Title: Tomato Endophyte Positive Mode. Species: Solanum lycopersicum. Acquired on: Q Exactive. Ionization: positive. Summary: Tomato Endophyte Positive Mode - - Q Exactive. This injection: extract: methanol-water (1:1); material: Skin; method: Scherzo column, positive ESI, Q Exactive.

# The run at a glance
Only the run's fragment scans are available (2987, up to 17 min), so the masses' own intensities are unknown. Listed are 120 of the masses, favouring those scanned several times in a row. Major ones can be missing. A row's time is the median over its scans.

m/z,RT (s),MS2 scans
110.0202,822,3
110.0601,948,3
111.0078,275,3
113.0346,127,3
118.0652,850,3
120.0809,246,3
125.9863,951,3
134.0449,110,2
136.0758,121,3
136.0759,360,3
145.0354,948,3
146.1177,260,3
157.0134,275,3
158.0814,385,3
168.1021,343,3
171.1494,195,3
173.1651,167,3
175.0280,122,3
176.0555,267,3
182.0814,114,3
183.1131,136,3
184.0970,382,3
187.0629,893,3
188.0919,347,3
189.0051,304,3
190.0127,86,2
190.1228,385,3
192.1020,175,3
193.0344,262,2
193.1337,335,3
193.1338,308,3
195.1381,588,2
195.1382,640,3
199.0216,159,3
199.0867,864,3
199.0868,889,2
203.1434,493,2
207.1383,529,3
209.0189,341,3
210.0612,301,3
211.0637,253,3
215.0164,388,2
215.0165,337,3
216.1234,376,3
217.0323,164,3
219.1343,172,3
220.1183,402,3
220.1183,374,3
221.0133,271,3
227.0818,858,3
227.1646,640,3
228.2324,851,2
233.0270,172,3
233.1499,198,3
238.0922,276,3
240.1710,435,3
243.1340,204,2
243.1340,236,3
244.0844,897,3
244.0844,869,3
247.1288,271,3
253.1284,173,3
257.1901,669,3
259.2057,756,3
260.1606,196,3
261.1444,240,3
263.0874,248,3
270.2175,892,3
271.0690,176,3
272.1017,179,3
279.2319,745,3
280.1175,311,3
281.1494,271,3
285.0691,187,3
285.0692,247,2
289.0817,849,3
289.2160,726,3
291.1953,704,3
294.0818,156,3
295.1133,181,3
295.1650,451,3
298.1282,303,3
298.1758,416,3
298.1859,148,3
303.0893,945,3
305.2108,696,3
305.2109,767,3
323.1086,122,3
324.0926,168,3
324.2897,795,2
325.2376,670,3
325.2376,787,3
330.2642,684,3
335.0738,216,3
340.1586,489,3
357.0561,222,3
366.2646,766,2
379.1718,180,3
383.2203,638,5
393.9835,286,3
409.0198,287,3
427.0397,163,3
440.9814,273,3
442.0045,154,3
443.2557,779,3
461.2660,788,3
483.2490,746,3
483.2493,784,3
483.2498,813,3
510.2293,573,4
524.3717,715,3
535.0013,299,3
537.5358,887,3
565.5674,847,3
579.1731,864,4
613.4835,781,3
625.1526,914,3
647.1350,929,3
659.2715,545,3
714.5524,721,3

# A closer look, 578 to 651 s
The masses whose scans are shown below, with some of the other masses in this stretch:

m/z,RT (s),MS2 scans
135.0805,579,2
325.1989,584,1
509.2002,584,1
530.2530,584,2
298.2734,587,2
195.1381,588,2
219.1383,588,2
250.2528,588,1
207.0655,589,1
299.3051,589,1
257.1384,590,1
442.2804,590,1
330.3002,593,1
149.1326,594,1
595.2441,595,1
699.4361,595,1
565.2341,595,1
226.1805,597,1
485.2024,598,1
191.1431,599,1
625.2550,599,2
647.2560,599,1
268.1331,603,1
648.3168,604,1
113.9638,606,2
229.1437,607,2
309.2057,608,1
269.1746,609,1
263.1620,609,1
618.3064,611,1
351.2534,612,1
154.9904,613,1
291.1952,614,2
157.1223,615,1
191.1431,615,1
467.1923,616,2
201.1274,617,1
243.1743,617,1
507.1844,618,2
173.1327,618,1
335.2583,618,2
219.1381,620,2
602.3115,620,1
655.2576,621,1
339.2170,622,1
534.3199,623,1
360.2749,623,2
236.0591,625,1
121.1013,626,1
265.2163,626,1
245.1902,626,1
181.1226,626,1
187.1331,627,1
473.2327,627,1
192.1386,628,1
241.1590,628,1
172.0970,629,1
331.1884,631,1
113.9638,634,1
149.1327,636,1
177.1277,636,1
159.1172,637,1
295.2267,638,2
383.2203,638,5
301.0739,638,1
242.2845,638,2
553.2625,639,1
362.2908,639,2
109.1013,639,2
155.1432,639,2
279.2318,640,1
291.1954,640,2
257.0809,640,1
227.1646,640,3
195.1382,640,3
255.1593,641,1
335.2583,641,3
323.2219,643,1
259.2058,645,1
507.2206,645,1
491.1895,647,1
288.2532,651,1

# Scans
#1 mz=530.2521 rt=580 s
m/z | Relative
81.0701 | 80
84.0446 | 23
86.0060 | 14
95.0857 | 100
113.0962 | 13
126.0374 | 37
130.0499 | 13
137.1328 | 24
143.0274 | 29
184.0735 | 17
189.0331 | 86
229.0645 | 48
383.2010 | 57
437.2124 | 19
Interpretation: Fragments with one fitting formula: 137.1328 C10H17+, 130.0499 C5H8NO3+, 113.0962 C7H13O+, 95.0857 C7H11+, 84.0446 C4H6NO+, 81.0701 C6H9+. Ranked ion formulas (unconfirmed): C24H40N3O8S+ 0.14. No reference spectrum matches.

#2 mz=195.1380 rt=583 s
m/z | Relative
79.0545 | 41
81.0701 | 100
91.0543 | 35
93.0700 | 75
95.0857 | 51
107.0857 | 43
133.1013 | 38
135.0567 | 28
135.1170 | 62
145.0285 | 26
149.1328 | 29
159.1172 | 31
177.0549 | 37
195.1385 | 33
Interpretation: Composition C12H19O2+; not identified further. (p = 1.00).
Assigned peaks: 195.1385: C12H19O2+ (precursor); 159.1172: C12H15+ (loss of 2 H2O); 149.1328: C11H17+ (loss of CH2O2); 135.1170: C10H15+ (loss of C2H4O2); 133.1013: C10H13+ (loss of C2H6O2); 107.0857: C8H11+ (loss of C4H8O2); 95.0857: C7H11+; 93.0700: C7H9+; 91.0543: C7H7+; 81.0701: C6H9+; 79.0545: C6H7+

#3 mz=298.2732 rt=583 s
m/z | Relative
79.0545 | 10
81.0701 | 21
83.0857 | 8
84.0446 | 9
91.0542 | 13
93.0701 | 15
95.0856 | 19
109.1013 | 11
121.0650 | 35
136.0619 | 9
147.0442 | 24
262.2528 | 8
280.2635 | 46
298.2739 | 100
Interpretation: Ion formula probably C18H36NO2+. (p = 0.77).
Assigned peaks: 298.2739: C18H36NO2+ (precursor); 280.2635: C18H34NO+ (loss of H2O); 262.2528: C18H32N+ (loss of 2 H2O); 121.0650: C8H9O+; 109.1013: C8H13+; 95.0856: C7H11+; 93.0701: C7H9+; 91.0542: C7H7+; 84.0446: C4H6NO+; 83.0857: C6H11+; 81.0701: C6H9+; 79.0545: C6H7+

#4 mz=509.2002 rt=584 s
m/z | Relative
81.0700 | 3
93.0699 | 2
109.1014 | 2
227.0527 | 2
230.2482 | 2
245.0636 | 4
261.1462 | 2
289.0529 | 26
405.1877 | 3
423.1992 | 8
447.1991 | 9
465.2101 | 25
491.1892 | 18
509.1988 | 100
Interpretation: Ion C23H34NaO11+, likely [M+Na]+ of C23H34O11; structure open. (p = 0.97).
Assigned peaks: 509.1988: C23H34NaO11+ (precursor); 491.1892: C23H32NaO10+ (loss of H2O); 465.2101: C22H34NaO9+ (loss of CO2); 447.1991: C22H32NaO8+ (loss of CH2O3); 423.1992: C20H32NaO8+ (loss of C3H2O3); 405.1877: C20H30NaO7+; 289.0529: C9H14NaO9+; 261.1462: C14H22NaO3+; 245.0636: C8H14NaO7+; 227.0527: C8H12NaO6+; 109.1014: C8H13+; 93.0699: C7H9+; 81.0700: C6H9+

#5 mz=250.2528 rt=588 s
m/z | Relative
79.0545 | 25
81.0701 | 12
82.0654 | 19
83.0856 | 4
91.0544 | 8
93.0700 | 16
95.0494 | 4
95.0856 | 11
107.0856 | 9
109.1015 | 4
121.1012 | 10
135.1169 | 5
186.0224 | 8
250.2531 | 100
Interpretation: Composition C17H32N+; not identified further. (p = 0.99).
Assigned peaks: 250.2531: C17H32N+ (precursor); 135.1169: C10H15+; 121.1012: C9H13+; 109.1015: C8H13+; 107.0856: C8H11+; 95.0856: C7H11+; 93.0700: C7H9+; 91.0544: C7H7+; 83.0856: C6H11+; 82.0654: C5H8N+; 81.0701: C6H9+; 79.0545: C6H7+

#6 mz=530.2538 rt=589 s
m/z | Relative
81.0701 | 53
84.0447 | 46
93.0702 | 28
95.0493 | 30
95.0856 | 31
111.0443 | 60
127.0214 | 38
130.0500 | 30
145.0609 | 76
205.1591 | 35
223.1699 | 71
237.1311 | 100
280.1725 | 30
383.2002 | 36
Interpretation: Fragments with one fitting formula: 145.0609 C5H9N2O3+, 130.0500 C5H8NO3+, 111.0443 C6H7O2+, 95.0856 C7H11+, 95.0493 C6H7O+, 93.0702 C7H9+, 84.0447 C4H6NO+, 81.0701 C6H9+. Ranked ion formulas (unconfirmed): C24H40N3O8S+ 0.29. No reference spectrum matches.

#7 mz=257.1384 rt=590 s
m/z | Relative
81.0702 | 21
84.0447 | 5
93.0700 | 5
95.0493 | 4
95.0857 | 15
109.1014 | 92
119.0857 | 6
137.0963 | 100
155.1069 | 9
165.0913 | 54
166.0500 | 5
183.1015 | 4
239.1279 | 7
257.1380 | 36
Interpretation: Composition C13H21O5+; not identified further. (p = 0.96).
Assigned peaks: 257.1380: C13H21O5+ (precursor); 239.1279: C13H19O4+ (loss of H2O); 183.1015: C10H15O3+ (loss of C3H6O2); 165.0913: C10H13O2+ (loss of C3H8O3); 155.1069: C9H15O2+; 137.0963: C9H13O+; 119.0857: C9H11+; 109.1014: C8H13+; 95.0857: C7H11+; 93.0700: C7H9+; 81.0702: C6H9+

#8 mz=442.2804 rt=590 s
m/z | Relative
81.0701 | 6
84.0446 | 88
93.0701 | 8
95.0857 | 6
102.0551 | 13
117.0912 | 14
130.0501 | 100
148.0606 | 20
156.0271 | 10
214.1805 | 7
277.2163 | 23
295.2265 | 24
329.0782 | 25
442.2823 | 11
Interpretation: Ion C23H40NO7+, likely [M+H]+ of C23H39NO7; structure open. (p = 0.86). Class: Carboxylic acids and derivatives.
Assigned peaks: 442.2823: C23H40NO7+ (precursor); 295.2265: C18H31O3+; 277.2163: C18H29O2+; 214.1805: C12H24NO2+; 148.0606: C5H10NO4+; 130.0501: C5H8NO3+; 117.0912: C6H13O2+; 102.0551: C4H8NO2+; 95.0857: C7H11+; 93.0701: C7H9+; 84.0446: C4H6NO+; 81.0701: C6H9+

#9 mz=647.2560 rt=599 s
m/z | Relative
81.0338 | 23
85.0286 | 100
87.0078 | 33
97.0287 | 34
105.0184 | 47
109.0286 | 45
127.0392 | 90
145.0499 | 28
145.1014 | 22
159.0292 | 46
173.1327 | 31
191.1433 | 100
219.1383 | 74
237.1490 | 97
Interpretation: Ion formula probably C29H43O16+. (p = 0.53).
Assigned peaks: 237.1490: C14H21O3+; 219.1383: C14H19O2+; 191.1433: C13H19O+; 173.1327: C13H17+; 159.0292: C6H7O5+; 145.1014: C11H13+; 145.0499: C6H9O4+; 127.0392: C6H7O3+; 109.0286: C6H5O2+; 105.0184: C3H5O4+; 97.0287: C5H5O2+; 87.0078: C3H3O3+; 85.0286: C4H5O2+; 81.0338: C5H5O+

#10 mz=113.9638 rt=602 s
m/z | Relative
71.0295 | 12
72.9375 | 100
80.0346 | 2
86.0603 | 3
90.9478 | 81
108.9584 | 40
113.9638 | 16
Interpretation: Reads as iron adduct ion (FeC2H4NO+). (p = 0.97)

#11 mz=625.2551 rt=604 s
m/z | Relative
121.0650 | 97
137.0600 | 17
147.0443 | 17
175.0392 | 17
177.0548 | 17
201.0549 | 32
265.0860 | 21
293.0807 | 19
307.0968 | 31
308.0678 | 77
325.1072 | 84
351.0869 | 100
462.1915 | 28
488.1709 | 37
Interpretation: [M+H]+ of C36H36N2O8; probably Grossamide or its isomer, COc1cc(C2Oc3c(OC)cc(C=CC(=O)NCCc4ccc(O)cc4)cc3C2C(=O)NCCc2ccc(O)cc2)ccc1O or a near isomer. (p = 0.83). Class: 2-arylbenzofuran flavonoids.
Structure candidates for C36H36N2O8 [M+H]+, most likely first: Grossamide or its isomer, COc1cc(C2Oc3c(OC)cc(C=CC(=O)NCCc4ccc(O)cc4)cc3C2C(=O)NCCc2ccc(O)cc2)ccc1O: 35%; COc1cc(C=C(C(=O)NCCc2ccc(O)cc2)C(=Cc2ccc(O)c(OC)c2)C(=O)NCCc2ccc(O)cc2)ccc1O: 5%; COc1cc(O)cc(C2Oc3c(OC)cc(C=CC(=O)NCCc4ccc(O)cc4)cc3C2C(=O)NCCc2ccc(O)cc2)c1: 3%; not listed: 57%
Assigned peaks: 488.1709: C28H26NO7+; 462.1915: C27H28NO6+; 351.0869: C20H15O6+; 325.1072: C19H17O5+; 308.0678: C18H12O5+•; 307.0968: C19H15O4+; 293.0807: C18H13O4+; 265.0860: C17H13O3+; 201.0549: C12H9O3+; 177.0548: C10H9O3+; 175.0392: C10H7O3+; 147.0443: C9H7O2+; 137.0600: C8H9O2+; 121.0650: C8H9O+

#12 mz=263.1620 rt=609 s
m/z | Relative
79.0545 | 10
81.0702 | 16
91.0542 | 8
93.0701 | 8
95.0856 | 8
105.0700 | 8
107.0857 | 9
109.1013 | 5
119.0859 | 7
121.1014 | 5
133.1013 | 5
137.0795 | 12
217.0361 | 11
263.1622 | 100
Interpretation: Ion formula probably C14H24NaO3+. A better scan would help confirm this. (p = 0.71).
Assigned peaks: 263.1622: C14H24NaO3+ (precursor); 133.1013: C10H13+; 121.1014: C9H13+; 119.0859: C9H11+; 109.1013: C8H13+; 107.0857: C8H11+; 105.0700: C8H9+; 95.0856: C7H11+; 93.0701: C7H9+; 91.0542: C7H7+; 81.0702: C6H9+; 79.0545: C6H7+

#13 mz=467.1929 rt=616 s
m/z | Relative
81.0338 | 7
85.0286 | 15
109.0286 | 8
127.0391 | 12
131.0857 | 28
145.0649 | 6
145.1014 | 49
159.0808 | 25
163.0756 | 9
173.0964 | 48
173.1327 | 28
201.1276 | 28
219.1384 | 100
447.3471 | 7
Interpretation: Ion formula probably C23H31O10+. (p = 0.75).
Assigned peaks: 219.1384: C14H19O2+; 201.1276: C14H17O+; 173.1327: C13H17+; 173.0964: C12H13O+; 163.0756: C10H11O2+; 159.0808: C11H11O+; 145.1014: C11H13+; 145.0649: C10H9O+; 131.0857: C10H11+; 127.0391: C6H7O3+; 109.0286: C6H5O2+; 85.0286: C4H5O2+; 81.0338: C5H5O+

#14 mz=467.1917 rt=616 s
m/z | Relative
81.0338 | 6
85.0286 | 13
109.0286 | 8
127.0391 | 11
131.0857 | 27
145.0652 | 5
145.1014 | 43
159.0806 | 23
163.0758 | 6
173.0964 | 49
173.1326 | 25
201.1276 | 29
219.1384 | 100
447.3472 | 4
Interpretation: Ion formula probably C23H31O10+. (p = 0.75).
Assigned peaks: 219.1384: C14H19O2+; 201.1276: C14H17O+; 173.1326: C13H17+; 173.0964: C12H13O+; 163.0758: C10H11O2+; 159.0806: C11H11O+; 145.1014: C11H13+; 145.0652: C10H9O+; 131.0857: C10H11+; 127.0391: C6H7O3+; 109.0286: C6H5O2+; 85.0286: C4H5O2+; 81.0338: C5H5O+

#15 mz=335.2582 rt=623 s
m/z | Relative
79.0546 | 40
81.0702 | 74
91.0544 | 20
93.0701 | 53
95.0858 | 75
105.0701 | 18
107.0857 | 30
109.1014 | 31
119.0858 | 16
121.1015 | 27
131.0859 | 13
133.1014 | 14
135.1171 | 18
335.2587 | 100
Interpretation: Tentatively the lipid MG 18:3 (C21H36O4, [M+H-H2O]+). (p = 0.69).
Assigned peaks: 335.2587: C21H35O3+ (precursor); 135.1171: C10H15+; 133.1014: C10H13+; 131.0859: C10H11+; 121.1015: C9H13+; 119.0858: C9H11+; 109.1014: C8H13+; 107.0857: C8H11+; 105.0701: C8H9+; 95.0858: C7H11+; 93.0701: C7H9+; 91.0544: C7H7+; 81.0702: C6H9+; 79.0546: C6H7+

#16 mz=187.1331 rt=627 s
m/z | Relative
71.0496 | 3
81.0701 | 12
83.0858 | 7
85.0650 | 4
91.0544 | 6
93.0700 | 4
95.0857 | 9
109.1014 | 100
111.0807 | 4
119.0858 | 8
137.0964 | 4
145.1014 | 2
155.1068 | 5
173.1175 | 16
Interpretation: Ion C10H19O3+, likely [M+H]+ of C10H18O3; structure open. (p = 0.98). Class: Fatty Acyls.
Structure candidates for C10H18O3 [M+H]+, most likely first: Methyl 9-oxononanoate, COC(=O)CCCCCCCC=O: 29%; not listed: 71%
Assigned peaks: 173.1175: C9H17O3+ (loss of CH2); 155.1068: C9H15O2+ (loss of CH4O); 137.0964: C9H13O+; 119.0858: C9H11+; 109.1014: C8H13+ (loss of C2H6O3); 95.0857: C7H11+ (loss of C3H8O3); 91.0544: C7H7+; 83.0858: C6H11+; 81.0701: C6H9+

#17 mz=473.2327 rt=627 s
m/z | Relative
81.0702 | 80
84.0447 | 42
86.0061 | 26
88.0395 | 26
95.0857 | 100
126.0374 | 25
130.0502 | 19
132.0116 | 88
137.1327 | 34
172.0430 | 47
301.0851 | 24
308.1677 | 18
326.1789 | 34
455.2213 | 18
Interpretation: Losses from the precursor: H2O to 455.2213. Fragments with one fitting formula: 137.1327 C10H17+, 130.0502 C5H8NO3+, 95.0857 C7H11+, 88.0395 C3H6NO2+, 84.0447 C4H6NO+, 81.0702 C6H9+. Ranked ion formulas (unconfirmed): C22H37N2O7S+ 0.50. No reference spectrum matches.

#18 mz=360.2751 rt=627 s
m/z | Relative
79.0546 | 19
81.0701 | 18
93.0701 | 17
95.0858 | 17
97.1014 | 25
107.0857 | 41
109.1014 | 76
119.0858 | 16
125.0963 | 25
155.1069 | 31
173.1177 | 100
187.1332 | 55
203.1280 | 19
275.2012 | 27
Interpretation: Ion C19H38NO5+, likely [M+NH4]+ of C19H34O5; structure open. (p = 0.98). Class: Fatty Acyls.
Assigned peaks: 275.2012: C18H27O2+; 203.1280: C10H19O4+; 187.1332: C10H19O3+; 173.1177: C9H17O3+; 155.1069: C9H15O2+; 125.0963: C8H13O+; 119.0858: C9H11+; 109.1014: C8H13+; 107.0857: C8H11+; 97.1014: C7H13+; 95.0858: C7H11+; 93.0701: C7H9+; 81.0701: C6H9+; 79.0546: C6H7+

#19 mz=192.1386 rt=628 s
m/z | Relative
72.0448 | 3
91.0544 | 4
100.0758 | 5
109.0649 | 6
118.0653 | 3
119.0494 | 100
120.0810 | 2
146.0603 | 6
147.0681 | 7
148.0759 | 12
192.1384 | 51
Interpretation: Level 2: DEET | C12H17NO | [M+H]+ | CCN(CC)C(=O)c1cccc(C)c1. Class: Benzene and substituted derivatives.
Assigned peaks: 192.1384: C12H18NO+ (precursor); 119.0494: C8H7O+ (loss of C4H11N); 109.0649: C7H9O+ (loss of C5H9N); 100.0758: C5H10NO+ (loss of C7H8); 91.0544: C7H7+; 72.0448: C3H6NO+

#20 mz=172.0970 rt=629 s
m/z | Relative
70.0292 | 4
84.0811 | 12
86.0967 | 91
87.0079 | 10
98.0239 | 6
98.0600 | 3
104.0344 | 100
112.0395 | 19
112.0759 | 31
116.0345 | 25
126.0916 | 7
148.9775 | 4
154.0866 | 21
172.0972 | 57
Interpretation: Composition C8H14NO3+; not identified further. Possibly formed in the source. (p = 1.00).
Assigned peaks: 172.0972: C8H14NO3+ (precursor); 154.0866: C8H12NO2+ (loss of H2O); 126.0916: C7H12NO+ (loss of CH2O2); 116.0345: C4H6NO3+ (loss of C4H8); 112.0759: C6H10NO+ (loss of C2H4O2); 112.0395: C5H6NO2+ (loss of C3H8O); 104.0344: C3H6NO3+ (loss of C5H8); 98.0239: C4H4NO2+ (loss of C4H10O); 87.0079: C3H3O3+ (loss of C5H11N); 86.0967: C5H12N+ (loss of C3H2O3); 84.0811: C5H10N+ (loss of C3H4O3); 70.0292: C3H4NO+

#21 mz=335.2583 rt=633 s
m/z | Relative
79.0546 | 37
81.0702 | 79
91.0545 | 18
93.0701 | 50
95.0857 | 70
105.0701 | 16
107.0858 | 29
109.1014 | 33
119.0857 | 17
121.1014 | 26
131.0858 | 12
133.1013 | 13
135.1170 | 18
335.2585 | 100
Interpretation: Tentatively the lipid MG 18:3 (C21H36O4, [M+H-H2O]+). (p = 0.69).
Assigned peaks: 335.2585: C21H35O3+ (precursor); 135.1170: C10H15+; 133.1013: C10H13+; 131.0858: C10H11+; 121.1014: C9H13+; 119.0857: C9H11+; 109.1014: C8H13+; 107.0858: C8H11+; 105.0701: C8H9+; 95.0857: C7H11+; 93.0701: C7H9+; 91.0545: C7H7+; 81.0702: C6H9+; 79.0546: C6H7+

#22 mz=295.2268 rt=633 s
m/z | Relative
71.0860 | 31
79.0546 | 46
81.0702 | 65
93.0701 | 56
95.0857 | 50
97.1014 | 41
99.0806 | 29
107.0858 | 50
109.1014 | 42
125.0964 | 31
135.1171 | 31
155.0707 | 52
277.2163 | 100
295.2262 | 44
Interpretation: Composition C18H31O3+; not identified further. (p = 0.99).
Assigned peaks: 295.2262: C18H31O3+ (precursor); 277.2163: C18H29O2+ (loss of H2O); 155.0707: C8H11O3+; 135.1171: C10H15+; 125.0964: C8H13O+; 109.1014: C8H13+; 107.0858: C8H11+; 99.0806: C6H11O+; 97.1014: C7H13+; 95.0857: C7H11+; 93.0701: C7H9+; 81.0702: C6H9+; 79.0546: C6H7+; 71.0860: C5H11+

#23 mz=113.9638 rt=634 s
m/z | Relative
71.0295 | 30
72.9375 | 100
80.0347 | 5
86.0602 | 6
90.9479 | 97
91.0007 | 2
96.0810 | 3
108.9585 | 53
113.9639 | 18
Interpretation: Reads as iron adduct ion (FeC2H4NO+). (p = 0.97)

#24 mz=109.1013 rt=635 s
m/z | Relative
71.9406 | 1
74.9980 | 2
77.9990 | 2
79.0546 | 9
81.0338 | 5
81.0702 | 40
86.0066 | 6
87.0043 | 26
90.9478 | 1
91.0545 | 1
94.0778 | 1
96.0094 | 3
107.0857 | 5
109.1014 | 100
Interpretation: Composition C8H13+; not identified further. Possibly formed in the source. (p = 1.00).
Assigned peaks: 109.1014: C8H13+ (precursor); 81.0702: C6H9+ (loss of C2H4); 79.0546: C6H7+ (loss of C2H6)

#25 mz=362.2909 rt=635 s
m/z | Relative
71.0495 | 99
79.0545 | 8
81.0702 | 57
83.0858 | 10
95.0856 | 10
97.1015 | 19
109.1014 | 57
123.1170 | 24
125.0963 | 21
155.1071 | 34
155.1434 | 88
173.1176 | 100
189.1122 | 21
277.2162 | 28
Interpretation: Tentatively the lipid FA 19:1;O3 (C19H36O5, [M+NH4]+). (p = 0.64).
Assigned peaks: 277.2162: C18H29O2+; 189.1122: C9H17O4+; 173.1176: C9H17O3+; 155.1434: C10H19O+; 155.1071: C9H15O2+; 125.0963: C8H13O+; 123.1170: C9H15+; 109.1014: C8H13+; 97.1015: C7H13+; 95.0856: C7H11+; 83.0858: C6H11+; 81.0702: C6H9+; 79.0545: C6H7+; 71.0495: C4H7O+

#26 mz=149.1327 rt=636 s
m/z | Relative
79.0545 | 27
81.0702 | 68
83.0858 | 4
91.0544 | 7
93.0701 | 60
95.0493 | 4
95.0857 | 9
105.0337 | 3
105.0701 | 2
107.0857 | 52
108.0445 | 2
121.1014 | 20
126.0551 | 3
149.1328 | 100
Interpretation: Composition C11H17+; not identified further. (p = 1.00).
Assigned peaks: 149.1328: C11H17+ (precursor); 121.1014: C9H13+ (loss of C2H4); 107.0857: C8H11+ (loss of C3H6); 95.0857: C7H11+ (loss of C4H6); 93.0701: C7H9+ (loss of C4H8); 91.0544: C7H7+ (loss of C4H10); 83.0858: C6H11+ (loss of C5H6); 81.0702: C6H9+ (loss of C5H8); 79.0545: C6H7+ (loss of C5H10)

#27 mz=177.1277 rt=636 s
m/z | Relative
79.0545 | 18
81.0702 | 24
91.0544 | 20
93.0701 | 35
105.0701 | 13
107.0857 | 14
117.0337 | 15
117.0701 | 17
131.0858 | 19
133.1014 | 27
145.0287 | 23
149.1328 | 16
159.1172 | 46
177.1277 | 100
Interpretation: Composition C12H17O+; not identified further. (p = 1.00).
Assigned peaks: 177.1277: C12H17O+ (precursor); 159.1172: C12H15+ (loss of H2O); 149.1328: C11H17+ (loss of CO); 133.1014: C10H13+ (loss of C2H4O); 131.0858: C10H11+ (loss of C2H6O); 117.0701: C9H9+ (loss of C3H8O); 107.0857: C8H11+ (loss of C4H6O); 105.0701: C8H9+ (loss of C4H8O); 93.0701: C7H9+ (loss of C5H8O); 91.0544: C7H7+ (loss of C5H10O); 81.0702: C6H9+ (loss of C6H8O); 79.0545: C6H7+ (loss of C6H10O)

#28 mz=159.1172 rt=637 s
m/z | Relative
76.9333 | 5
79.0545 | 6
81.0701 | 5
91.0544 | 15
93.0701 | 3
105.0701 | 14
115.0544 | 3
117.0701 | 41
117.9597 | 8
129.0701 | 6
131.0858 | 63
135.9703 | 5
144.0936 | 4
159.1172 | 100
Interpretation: Composition C12H15+; not identified further. (p = 1.00).
Assigned peaks: 159.1172: C12H15+ (precursor); 131.0858: C10H11+ (loss of C2H4); 129.0701: C10H9+ (loss of C2H6); 117.0701: C9H9+ (loss of C3H6); 115.0544: C9H7+ (loss of C3H8); 105.0701: C8H9+ (loss of C4H6); 93.0701: C7H9+ (loss of C5H6); 91.0544: C7H7+ (loss of C5H8); 81.0701: C6H9+ (loss of C6H6); 79.0545: C6H7+ (loss of C6H8)

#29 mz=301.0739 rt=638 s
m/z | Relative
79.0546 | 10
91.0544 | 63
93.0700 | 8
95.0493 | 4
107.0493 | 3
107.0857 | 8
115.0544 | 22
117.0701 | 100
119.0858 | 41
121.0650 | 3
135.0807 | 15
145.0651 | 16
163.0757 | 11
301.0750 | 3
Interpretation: Ion formula probably C16H14ClN2O2+. (p = 0.55).
Assigned peaks: 301.0750: C16H14ClN2O2+ (precursor); 163.0757: C10H11O2+; 145.0651: C10H9O+; 135.0807: C9H11O+; 119.0858: C9H11+; 117.0701: C9H9+; 115.0544: C9H7+; 107.0857: C8H11+; 93.0700: C7H9+; 91.0544: C7H7+; 79.0546: C6H7+

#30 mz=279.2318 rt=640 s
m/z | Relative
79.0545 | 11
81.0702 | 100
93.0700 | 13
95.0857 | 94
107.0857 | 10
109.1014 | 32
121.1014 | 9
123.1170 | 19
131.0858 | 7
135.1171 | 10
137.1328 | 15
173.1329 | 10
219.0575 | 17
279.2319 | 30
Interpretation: Lipid FA 18:3 (C18H30O2, [M+H]+), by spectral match. Belongs to fatty acid.
Assigned peaks: 279.2319: C18H31O2+ (precursor); 137.1328: C10H17+; 135.1171: C10H15+; 131.0858: C10H11+; 123.1170: C9H15+; 121.1014: C9H13+; 109.1014: C8H13+; 107.0857: C8H11+; 95.0857: C7H11+; 93.0700: C7H9+; 81.0702: C6H9+; 79.0545: C6H7+

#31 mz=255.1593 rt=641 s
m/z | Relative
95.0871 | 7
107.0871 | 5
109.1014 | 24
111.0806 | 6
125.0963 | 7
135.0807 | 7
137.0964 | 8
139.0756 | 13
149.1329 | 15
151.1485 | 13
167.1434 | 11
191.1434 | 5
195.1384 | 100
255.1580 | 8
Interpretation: Composition C14H23O4+; not identified further. (p = 0.99).
Assigned peaks: 255.1580: C14H23O4+ (precursor); 195.1384: C12H19O2+ (loss of C2H4O2); 191.1434: C13H19O+ (loss of CH2O2 + H2O); 167.1434: C11H19O+ (loss of C3H4O3); 151.1485: C11H19+; 149.1329: C11H17+; 139.0756: C8H11O2+; 137.0964: C9H13O+; 135.0807: C9H11O+; 125.0963: C8H13O+; 111.0806: C7H11O+; 109.1014: C8H13+

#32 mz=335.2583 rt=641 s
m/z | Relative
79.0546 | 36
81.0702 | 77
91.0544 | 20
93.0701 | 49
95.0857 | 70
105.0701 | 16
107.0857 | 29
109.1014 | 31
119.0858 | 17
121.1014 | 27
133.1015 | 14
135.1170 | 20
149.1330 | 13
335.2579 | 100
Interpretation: Composition C21H35O3+; not identified further. (p = 1.00).
Assigned peaks: 335.2579: C21H35O3+ (precursor); 149.1330: C11H17+; 135.1170: C10H15+; 133.1015: C10H13+; 121.1014: C9H13+; 119.0858: C9H11+; 109.1014: C8H13+; 107.0857: C8H11+; 105.0701: C8H9+; 95.0857: C7H11+; 93.0701: C7H9+; 91.0544: C7H7+; 81.0702: C6H9+; 79.0546: C6H7+

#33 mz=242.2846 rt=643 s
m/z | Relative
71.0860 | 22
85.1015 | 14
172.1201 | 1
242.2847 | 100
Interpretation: Composition C16H36N+; not identified further. (p = 1.00). Class: Organonitrogen compounds.
Assigned peaks: 242.2847: C16H36N+ (precursor); 85.1015: C6H13+; 71.0860: C5H11+

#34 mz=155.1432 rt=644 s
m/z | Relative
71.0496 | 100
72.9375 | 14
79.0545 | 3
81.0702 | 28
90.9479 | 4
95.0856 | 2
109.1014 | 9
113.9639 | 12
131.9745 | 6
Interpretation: Ion C10H19O+, likely [M+H]+ of C10H18O; structure open. (p = 0.99).
Structure candidates for C10H18O [M+H]+, most likely first: dec-3-en-2-one, CCCCCCC=CC(C)=O: 36%; dec-2-enal, CCCCCCCC=CC=O: 8%; Linalool, C=CC(C)(O)CCC=C(C)C: 8%; not listed: 48%
Assigned peaks: 109.1014: C8H13+ (loss of C2H6O); 81.0702: C6H9+ (loss of C4H10O); 71.0496: C4H7O+ (loss of C6H12)

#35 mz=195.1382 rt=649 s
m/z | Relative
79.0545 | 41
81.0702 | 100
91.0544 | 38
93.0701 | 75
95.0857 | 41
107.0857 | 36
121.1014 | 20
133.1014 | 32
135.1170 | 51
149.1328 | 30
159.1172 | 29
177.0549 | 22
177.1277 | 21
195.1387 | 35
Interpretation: Composition C12H19O2+; not identified further. (p = 1.00).
Assigned peaks: 195.1387: C12H19O2+ (precursor); 177.1277: C12H17O+ (loss of H2O); 159.1172: C12H15+ (loss of 2 H2O); 149.1328: C11H17+ (loss of CH2O2); 135.1170: C10H15+ (loss of C2H4O2); 133.1014: C10H13+ (loss of C2H6O2); 121.1014: C9H13+ (loss of C3H6O2); 107.0857: C8H11+ (loss of C4H8O2); 95.0857: C7H11+; 93.0701: C7H9+; 91.0544: C7H7+; 81.0702: C6H9+; 79.0545: C6H7+

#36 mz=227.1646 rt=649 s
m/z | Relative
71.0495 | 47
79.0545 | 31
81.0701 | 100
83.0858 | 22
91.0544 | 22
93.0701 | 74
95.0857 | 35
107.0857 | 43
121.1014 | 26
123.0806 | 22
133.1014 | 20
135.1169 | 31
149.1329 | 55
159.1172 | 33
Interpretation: Ion C13H23O3+, likely [M+H]+ of C13H22O3; structure open. (p = 0.90).
Assigned peaks: 159.1172: C12H15+; 149.1329: C11H17+ (loss of C2H6O3); 135.1169: C10H15+ (loss of C3H8O3); 133.1014: C10H13+; 123.0806: C8H11O+; 121.1014: C9H13+; 107.0857: C8H11+; 95.0857: C7H11+; 93.0701: C7H9+; 91.0544: C7H7+; 83.0858: C6H11+; 81.0701: C6H9+; 79.0545: C6H7+; 71.0495: C4H7O+

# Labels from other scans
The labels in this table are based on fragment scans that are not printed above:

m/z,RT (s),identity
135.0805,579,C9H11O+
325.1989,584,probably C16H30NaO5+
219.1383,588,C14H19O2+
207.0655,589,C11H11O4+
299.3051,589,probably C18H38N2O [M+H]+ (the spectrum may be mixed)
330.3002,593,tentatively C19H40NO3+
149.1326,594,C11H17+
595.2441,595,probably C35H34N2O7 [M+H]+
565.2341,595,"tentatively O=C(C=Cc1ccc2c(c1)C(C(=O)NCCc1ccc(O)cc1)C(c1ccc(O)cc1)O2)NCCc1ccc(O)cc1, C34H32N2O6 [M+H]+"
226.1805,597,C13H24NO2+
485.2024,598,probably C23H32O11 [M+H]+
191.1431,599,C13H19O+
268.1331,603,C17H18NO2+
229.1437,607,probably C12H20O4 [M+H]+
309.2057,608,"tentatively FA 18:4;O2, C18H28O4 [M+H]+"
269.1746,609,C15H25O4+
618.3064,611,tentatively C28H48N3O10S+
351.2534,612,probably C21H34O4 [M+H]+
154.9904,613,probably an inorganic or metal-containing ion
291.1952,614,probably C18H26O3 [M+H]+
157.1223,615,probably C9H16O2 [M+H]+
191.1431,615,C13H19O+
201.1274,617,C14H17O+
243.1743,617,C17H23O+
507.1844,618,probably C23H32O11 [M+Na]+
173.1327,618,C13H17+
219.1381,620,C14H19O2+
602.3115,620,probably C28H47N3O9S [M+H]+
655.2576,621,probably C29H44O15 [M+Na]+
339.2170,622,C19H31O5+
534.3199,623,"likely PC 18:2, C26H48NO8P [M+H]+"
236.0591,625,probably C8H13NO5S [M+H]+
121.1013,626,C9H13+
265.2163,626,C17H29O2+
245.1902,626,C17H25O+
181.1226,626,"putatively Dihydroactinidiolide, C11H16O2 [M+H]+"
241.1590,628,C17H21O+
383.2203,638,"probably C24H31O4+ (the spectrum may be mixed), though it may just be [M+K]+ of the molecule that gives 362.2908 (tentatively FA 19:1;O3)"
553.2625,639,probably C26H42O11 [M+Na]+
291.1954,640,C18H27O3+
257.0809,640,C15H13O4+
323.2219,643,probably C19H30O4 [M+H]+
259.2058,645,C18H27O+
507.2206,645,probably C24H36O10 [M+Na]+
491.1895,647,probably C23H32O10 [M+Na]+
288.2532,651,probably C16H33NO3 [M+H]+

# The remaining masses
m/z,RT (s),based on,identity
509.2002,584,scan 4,probably C23H34O11 [M+Na]+
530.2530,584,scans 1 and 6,unassigned
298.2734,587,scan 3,tentatively C18H36NO2+
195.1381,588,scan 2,C12H19O2+
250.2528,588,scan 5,C17H32N+
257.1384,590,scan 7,C13H21O5+
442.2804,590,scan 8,probably C23H39NO7 [M+H]+
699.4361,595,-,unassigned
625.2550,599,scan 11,"likely Grossamide or its isomer, C36H36N2O8 [M+H]+"
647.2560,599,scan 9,tentatively C29H43O16+
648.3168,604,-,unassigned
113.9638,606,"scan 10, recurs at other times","probably an iron adduct ion (perhaps background, or a peak's tail)"
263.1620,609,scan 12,tentatively C14H24NaO3+
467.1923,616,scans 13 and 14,tentatively C23H31O10+
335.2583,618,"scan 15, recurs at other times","tentatively MG 18:3, C21H36O4 [M+H-H2O]+ (perhaps background, or a peak's tail)"
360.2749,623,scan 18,probably C19H34O5 [M+NH4]+
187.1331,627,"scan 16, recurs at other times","probably C10H18O3 [M+H]+ (perhaps background, or a peak's tail)"
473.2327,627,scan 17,unassigned
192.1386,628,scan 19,"putatively DEET, C12H17NO [M+H]+"
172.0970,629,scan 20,C8H14NO3+
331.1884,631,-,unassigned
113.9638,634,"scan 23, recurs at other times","probably an iron adduct ion (perhaps background, or a peak's tail)"
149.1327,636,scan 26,C11H17+
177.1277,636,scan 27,C12H17O+
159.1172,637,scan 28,C12H15+
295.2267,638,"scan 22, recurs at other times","C18H31O3+ (perhaps background, or a peak's tail)"
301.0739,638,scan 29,tentatively C16H14ClN2O2+
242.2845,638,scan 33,C16H36N+
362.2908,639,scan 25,"tentatively FA 19:1;O3, C19H36O5 [M+NH4]+"
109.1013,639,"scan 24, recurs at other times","C8H13+ (perhaps background, or a peak's tail)"
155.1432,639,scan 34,probably C10H18O [M+H]+
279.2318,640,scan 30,"putatively FA 18:3, C18H30O2 [M+H]+"
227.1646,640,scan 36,probably C13H22O3 [M+H]+
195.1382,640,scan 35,C12H19O2+
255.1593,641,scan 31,C14H23O4+
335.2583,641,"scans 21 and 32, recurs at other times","tentatively MG 18:3, C21H36O4 [M+H-H2O]+ (perhaps background, or a peak's tail)"